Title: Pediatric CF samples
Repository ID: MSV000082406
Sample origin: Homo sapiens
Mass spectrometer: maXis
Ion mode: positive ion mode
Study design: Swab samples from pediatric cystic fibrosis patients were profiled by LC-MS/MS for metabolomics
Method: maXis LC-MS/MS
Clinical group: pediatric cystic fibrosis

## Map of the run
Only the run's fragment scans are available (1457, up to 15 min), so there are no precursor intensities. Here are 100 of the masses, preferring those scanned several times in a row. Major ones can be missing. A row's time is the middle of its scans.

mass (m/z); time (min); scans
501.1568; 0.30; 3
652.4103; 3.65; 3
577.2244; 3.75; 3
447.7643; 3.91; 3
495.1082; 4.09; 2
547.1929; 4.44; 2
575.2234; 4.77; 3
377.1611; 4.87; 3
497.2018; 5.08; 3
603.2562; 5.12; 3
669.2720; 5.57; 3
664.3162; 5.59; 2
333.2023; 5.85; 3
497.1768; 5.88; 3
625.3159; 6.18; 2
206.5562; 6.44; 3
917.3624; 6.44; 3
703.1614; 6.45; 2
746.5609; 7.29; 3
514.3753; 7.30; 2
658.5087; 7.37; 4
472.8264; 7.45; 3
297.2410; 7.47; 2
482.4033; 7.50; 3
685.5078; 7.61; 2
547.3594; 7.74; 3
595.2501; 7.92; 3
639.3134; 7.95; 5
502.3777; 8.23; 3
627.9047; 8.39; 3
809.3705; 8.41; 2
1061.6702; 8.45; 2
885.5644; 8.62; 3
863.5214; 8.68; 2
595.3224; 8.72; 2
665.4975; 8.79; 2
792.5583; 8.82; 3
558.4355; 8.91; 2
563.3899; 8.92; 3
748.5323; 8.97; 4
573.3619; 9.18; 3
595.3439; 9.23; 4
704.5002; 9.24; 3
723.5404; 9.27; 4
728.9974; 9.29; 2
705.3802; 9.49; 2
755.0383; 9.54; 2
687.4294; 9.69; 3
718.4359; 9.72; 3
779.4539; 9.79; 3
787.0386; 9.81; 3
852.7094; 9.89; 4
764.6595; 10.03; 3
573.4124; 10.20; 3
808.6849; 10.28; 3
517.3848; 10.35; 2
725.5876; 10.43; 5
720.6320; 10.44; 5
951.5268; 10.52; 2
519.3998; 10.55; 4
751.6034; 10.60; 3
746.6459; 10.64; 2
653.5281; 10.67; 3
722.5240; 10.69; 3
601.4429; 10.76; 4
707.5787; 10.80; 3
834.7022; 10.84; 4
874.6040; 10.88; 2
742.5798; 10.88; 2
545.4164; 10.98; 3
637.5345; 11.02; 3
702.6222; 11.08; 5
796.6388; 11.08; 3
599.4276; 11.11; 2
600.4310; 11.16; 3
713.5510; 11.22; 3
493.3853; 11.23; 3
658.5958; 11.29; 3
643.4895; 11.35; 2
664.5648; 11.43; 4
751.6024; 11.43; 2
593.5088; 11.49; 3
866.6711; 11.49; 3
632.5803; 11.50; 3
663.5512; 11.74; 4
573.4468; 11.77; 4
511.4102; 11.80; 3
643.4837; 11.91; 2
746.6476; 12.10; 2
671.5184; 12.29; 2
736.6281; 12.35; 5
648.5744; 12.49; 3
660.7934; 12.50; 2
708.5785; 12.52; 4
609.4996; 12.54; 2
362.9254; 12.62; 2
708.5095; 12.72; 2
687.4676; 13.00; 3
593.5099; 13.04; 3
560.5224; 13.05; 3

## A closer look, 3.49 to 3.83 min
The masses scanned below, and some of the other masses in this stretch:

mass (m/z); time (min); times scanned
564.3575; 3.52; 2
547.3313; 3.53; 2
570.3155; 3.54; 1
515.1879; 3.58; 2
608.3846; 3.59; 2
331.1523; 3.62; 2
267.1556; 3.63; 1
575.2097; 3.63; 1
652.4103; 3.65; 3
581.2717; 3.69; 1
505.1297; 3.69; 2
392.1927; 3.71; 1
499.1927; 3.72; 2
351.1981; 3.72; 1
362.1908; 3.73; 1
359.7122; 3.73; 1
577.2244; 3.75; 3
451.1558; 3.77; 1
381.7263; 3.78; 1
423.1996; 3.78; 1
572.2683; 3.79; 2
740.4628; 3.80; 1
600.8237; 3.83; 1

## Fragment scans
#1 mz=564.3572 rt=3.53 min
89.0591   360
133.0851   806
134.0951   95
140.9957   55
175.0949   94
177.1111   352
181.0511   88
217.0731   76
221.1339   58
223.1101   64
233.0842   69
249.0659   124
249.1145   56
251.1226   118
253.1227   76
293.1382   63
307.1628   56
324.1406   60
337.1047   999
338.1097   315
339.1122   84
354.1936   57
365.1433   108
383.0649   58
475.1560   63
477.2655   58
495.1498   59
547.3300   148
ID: Composition C24H54NO13+; not identified further. (p = 0.90). Class: Organooxygen compounds.
Assigned peaks: 89.0591 C4H9O2+ | 133.0851 C6H13O3+ | 177.1111 C8H17O4+ | 223.1101 C16H15O+ | 253.1227 C17H17O2+ | 293.1382 C16H21O5+ | 547.3300 C24H51O13+

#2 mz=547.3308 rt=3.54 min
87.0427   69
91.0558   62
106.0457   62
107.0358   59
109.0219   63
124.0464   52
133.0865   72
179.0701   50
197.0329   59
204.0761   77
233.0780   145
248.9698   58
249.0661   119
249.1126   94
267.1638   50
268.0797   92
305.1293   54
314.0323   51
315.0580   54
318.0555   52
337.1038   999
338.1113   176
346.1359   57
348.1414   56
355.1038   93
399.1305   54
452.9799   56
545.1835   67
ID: Tentative composition C24H51O13+. Another ion of the same compound would help confirm this. Much of the strong signal is not assigned to this ion.

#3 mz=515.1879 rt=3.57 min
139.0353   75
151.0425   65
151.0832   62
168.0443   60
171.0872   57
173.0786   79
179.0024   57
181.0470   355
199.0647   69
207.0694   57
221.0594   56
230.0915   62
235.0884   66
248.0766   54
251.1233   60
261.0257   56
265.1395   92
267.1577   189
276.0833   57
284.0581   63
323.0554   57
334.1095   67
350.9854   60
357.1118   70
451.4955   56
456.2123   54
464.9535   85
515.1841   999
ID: Tentative composition C25H32NaO10+. Another ion of the same compound would help confirm this.

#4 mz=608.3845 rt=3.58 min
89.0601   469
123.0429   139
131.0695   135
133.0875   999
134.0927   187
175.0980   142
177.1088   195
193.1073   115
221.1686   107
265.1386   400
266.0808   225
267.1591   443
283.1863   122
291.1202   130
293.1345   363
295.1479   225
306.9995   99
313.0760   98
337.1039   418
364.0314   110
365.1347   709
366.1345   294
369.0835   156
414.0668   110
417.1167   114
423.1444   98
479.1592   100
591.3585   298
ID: Tentative composition C26H58NO14+.

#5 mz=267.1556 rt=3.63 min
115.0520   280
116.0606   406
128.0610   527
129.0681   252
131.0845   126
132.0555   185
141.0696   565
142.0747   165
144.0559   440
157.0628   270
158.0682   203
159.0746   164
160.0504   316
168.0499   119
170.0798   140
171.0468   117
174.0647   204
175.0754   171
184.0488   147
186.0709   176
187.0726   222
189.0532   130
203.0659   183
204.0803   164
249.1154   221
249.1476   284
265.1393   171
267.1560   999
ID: Tentative composition C13H24NaO4+. A better scan would help confirm this.

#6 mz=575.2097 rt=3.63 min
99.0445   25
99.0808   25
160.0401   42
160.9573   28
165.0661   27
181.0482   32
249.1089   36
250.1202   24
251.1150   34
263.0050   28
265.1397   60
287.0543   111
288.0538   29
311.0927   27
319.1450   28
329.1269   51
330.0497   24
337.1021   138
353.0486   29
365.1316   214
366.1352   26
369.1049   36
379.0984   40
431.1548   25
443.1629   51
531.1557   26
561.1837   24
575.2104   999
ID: Tentative composition C27H36NaO12+. A better scan would help confirm this.

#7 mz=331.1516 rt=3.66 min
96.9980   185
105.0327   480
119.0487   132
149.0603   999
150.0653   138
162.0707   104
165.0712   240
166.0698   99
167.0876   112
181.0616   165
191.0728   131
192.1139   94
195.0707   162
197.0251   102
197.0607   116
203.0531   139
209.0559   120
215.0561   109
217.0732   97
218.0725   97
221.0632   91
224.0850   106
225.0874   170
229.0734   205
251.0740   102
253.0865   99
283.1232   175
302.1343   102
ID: Composition C19H23O5+; not identified further. A better scan would help confirm this. Much of the strong signal is not assigned to this ion.

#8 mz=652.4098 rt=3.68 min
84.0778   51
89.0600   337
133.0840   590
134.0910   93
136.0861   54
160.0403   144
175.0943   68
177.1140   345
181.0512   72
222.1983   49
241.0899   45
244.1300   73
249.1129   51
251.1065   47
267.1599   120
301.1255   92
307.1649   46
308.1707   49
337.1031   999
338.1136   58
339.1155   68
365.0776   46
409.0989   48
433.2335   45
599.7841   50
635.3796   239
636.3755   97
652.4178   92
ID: Tentative composition C28H62NO15+. A better scan would help confirm this.

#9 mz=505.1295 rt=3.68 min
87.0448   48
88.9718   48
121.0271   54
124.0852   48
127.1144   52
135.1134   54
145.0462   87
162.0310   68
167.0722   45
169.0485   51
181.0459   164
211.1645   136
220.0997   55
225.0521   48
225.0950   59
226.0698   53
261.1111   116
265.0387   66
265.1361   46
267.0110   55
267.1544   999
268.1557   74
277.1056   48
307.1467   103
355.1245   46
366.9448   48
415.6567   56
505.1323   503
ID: Tentative composition C22H26NaO12+. A better scan would help confirm this.

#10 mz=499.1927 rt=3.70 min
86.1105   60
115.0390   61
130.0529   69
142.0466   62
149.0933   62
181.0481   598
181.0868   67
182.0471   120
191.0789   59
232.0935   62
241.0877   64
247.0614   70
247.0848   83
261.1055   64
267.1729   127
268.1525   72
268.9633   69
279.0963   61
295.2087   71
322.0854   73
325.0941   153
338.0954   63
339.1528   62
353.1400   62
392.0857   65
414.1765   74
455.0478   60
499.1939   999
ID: Tentative composition C25H32NaO9+. Another ion of the same compound would help confirm this.

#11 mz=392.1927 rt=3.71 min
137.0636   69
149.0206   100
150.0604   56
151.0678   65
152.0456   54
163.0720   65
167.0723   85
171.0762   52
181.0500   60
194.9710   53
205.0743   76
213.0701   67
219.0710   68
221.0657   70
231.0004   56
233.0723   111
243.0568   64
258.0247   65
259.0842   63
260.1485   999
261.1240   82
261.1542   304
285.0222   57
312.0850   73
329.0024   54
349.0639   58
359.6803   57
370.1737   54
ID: C18H26N5O5+; most likely C18H25N5O5 as [M+H]+. No structure assigned. (p = 0.81). Class: Purine nucleosides. A better scan would help confirm this.
Assigned peaks: 152.0456 C6H6N3O2+ | 171.0762 C7H11N2O3+ | 219.0710 C6H11N4O5+ | 221.0657 C9H9N4O3+ | 261.1240 C14H17N2O3+
Ranked candidates for C18H25N5O5 [M+H]+: CCCCCC(O)c1cnc2c3ncn(C4OC(CO)C(O)C4O)c3ncn12 (in silico) (16%) | CCCCCC(O)C#Cc1nc(N)c2ncn(C3OC(CO)C(O)C3O)c2n1 (9%) | other (75%)

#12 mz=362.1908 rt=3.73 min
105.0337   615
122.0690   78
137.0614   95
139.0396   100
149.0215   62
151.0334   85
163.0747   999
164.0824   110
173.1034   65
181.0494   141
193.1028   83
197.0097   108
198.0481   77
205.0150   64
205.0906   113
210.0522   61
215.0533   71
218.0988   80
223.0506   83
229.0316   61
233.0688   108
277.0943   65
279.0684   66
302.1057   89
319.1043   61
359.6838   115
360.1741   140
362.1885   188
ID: Formula candidates: C15H28N3O7+ 0.11. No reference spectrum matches.

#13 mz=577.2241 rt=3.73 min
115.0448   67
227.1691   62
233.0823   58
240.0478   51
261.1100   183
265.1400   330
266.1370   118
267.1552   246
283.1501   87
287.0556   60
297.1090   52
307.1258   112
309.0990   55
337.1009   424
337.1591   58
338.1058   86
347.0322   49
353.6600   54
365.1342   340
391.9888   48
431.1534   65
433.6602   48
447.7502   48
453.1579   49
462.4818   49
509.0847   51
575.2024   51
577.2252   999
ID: Tentative composition C27H38NaO12+. Another ion of the same compound would help confirm this. (p = 0.73).
Assigned peaks: 265.1400 C13H22NaO4+ | 267.1552 C13H24NaO4+ | 283.1501 C13H24NaO5+ | 287.0556 C15H11O6+ | 297.1090 C16H18NaO4+ | 365.1342 C20H22NaO5+ | 577.2252 C27H38NaO12+ (precursor)

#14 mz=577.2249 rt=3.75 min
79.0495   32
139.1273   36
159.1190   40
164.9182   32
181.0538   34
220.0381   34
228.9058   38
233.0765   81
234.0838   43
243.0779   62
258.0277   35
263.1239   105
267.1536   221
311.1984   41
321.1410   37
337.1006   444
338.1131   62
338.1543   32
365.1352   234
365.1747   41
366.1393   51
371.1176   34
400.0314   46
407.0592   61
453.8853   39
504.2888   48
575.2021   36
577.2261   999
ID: Composition C27H38NaO12+; not identified further. Another ion of the same compound would help confirm this.

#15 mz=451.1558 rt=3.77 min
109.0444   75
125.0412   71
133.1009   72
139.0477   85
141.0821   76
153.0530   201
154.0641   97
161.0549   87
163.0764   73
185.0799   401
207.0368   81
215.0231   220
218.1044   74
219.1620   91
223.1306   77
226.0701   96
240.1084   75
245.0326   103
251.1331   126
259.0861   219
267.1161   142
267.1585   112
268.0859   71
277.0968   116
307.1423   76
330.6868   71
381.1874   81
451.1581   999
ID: Fragments with one fitting formula: 133.1009 C10H13+. Formula: undetermined. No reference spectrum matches.

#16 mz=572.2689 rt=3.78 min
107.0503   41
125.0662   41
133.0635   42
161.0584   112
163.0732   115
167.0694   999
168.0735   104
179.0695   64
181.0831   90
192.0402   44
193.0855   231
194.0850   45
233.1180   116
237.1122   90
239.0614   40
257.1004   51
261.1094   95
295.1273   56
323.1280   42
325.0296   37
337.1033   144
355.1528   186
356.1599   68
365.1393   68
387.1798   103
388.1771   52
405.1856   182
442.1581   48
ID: Tentatively Ssioriside, COc1cc(CC(CO)C(COC2OCC(O)C(O)C2O)Cc2cc(OC)c(O)c(OC)c2)cc(OC)c1O or a related isomer (C27H38O12, [M+NH4]+). (p = 0.51). Class: Lignan glycosides.
Assigned peaks: 133.0635 C9H9O+ | 161.0584 C10H9O2+ | 167.0694 C9H11O3+ | 179.0695 C10H11O3+ | 193.0855 C11H13O3+ | 237.1122 C13H17O4+ | 257.1004 C12H17O6+
Ranked candidates for C27H38O12 [M+NH4]+: Ssioriside, COc1cc(CC(CO)C(COC2OCC(O)C(O)C2O)Cc2cc(OC)c(O)c(OC)c2)cc(OC)c1O (37%) | other (63%)

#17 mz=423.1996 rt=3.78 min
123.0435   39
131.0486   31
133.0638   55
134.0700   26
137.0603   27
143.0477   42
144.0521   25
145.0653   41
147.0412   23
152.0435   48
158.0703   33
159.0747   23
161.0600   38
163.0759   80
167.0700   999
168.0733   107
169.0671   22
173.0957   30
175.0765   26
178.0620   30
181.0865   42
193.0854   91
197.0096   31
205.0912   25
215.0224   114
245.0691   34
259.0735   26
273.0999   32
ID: Tentatively 5,5'-Dimethoxysecoisolariciresinol, COc1cc(CC(CO)C(CO)Cc2cc(OC)c(O)c(OC)c2)cc(OC)c1O (C22H30O8, [M+H]+). A better scan would help confirm this. (p = 0.53).
Assigned peaks: 133.0638 C9H9O+ | 143.0477 C10H7O+ | 145.0653 C10H9O+ | 167.0700 C9H11O3+ | 193.0854 C11H13O3+
Ranked candidates for C22H30O8 [M+H]+: 5,5'-Dimethoxysecoisolariciresinol, COc1cc(CC(CO)C(CO)Cc2cc(OC)c(O)c(OC)c2)cc(OC)c1O (53%) | COc1cc(CC(O)C(O)CC(O)CCc2cc(OC)c(O)c(OC)c2)ccc1O (3%) | other (44%)

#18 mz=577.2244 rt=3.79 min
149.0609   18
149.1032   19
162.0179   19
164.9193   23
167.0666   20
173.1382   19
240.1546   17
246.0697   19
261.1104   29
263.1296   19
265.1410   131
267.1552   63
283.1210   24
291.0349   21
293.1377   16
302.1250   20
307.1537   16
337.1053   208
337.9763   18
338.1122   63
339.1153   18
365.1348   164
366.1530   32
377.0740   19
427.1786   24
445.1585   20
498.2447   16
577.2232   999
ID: Elutes with scan 16, and together they fit one molecule, C27H38O12, as [M+NH4]+ there and [M+Na]+ here. Tentatively Ssioriside, COc1cc(CC(CO)C(COC2OCC(O)C(O)C2O)Cc2cc(OC)c(O)c(OC)c2)cc(OC)c1O or a related isomer (C27H38O12, [M+Na]+). (p = 0.51). Class: Lignan glycosides. Another ion of the same compound would help confirm this.
Assigned peaks: 167.0666 C7H12NaO3+ | 261.1104 C15H17O4+ | 265.1410 C13H22NaO4+ | 267.1552 C13H24NaO4+ | 291.0349 C10H11O10+ | 293.1377 C16H21O5+ | 307.1537 C17H23O5+ | 337.1053 C18H18NaO5+ | 338.1122 C18H19NaO5+• | 365.1348 C20H22NaO5+ | 577.2232 C27H38NaO12+ (precursor)

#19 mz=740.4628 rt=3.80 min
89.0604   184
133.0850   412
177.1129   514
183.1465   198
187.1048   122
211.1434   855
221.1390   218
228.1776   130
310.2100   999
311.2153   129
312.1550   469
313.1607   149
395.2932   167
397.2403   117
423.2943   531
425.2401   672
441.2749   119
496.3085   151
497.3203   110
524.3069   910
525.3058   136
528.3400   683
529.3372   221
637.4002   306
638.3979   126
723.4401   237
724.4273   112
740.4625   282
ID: Tentative composition C32H70NO17+. A better scan would help confirm this.

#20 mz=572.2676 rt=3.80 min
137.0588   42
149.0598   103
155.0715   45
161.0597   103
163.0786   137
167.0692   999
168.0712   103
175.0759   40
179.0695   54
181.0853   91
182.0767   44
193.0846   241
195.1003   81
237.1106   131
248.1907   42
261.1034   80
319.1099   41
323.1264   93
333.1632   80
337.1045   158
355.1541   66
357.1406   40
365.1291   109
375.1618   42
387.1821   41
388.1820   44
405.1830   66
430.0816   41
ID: Tentatively Ssioriside, COc1cc(CC(CO)C(COC2OCC(O)C(O)C2O)Cc2cc(OC)c(O)c(OC)c2)cc(OC)c1O or a related isomer (C27H38O12, [M+NH4]+). (p = 0.51). Class: Lignan glycosides.
Assigned peaks: 137.0588 C8H9O2+ | 149.0598 C9H9O2+ | 161.0597 C10H9O2+ | 167.0692 C9H11O3+ | 179.0695 C10H11O3+ | 181.0853 C10H13O3+ | 193.0846 C11H13O3+ | 195.1003 C11H15O3+ | 237.1106 C13H17O4+ | 365.1291 C14H23NO10+• | 388.1820 C14H30NO11+
Ranked candidates for C27H38O12 [M+NH4]+: Ssioriside, COc1cc(CC(CO)C(COC2OCC(O)C(O)C2O)Cc2cc(OC)c(O)c(OC)c2)cc(OC)c1O (37%) | other (63%)

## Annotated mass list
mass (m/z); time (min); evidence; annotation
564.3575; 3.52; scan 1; C24H54NO13+
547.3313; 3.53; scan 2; tentatively C24H51O13+ (the spectrum may be mixed)
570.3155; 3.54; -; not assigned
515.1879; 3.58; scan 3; tentatively C25H32NaO10+
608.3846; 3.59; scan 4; tentatively C26H58NO14+
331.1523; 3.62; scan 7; probably C19H23O5+ (the spectrum may be mixed)
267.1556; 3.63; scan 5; tentatively C13H24NaO4+
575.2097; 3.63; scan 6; tentatively C27H36NaO12+
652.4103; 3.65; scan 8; tentatively C28H62NO15+
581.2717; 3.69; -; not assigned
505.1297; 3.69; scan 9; tentatively C22H26NaO12+
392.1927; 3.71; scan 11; probably C18H25N5O5 [M+H]+
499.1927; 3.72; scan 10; tentatively C25H32NaO9+
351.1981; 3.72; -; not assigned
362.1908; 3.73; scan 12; not assigned
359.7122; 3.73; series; likely a PEG-type polymer or detergent, in a series 44.026 Da apart in neutral mass
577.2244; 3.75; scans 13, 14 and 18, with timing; probably [M+Na]+ of the molecule that gives 572.2683 (tentatively Ssioriside or an isomer)
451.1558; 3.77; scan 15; not assigned
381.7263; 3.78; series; likely a PEG-type polymer or detergent, in a series 44.026 Da apart in neutral mass
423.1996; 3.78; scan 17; tentatively 5,5'-Dimethoxysecoisolariciresinol, C22H30O8 [M+H]+
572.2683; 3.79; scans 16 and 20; tentatively Ssioriside or an isomer, C27H38O12 [M+NH4]+
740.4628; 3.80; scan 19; tentatively C32H70NO17+
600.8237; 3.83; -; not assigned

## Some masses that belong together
- At 3.79 min, 2 masses probably come from one molecule, tentatively Ssioriside or an isomer (C27H38O12): 572.2683 [M+NH4]+ and 577.2244 [M+Na]+.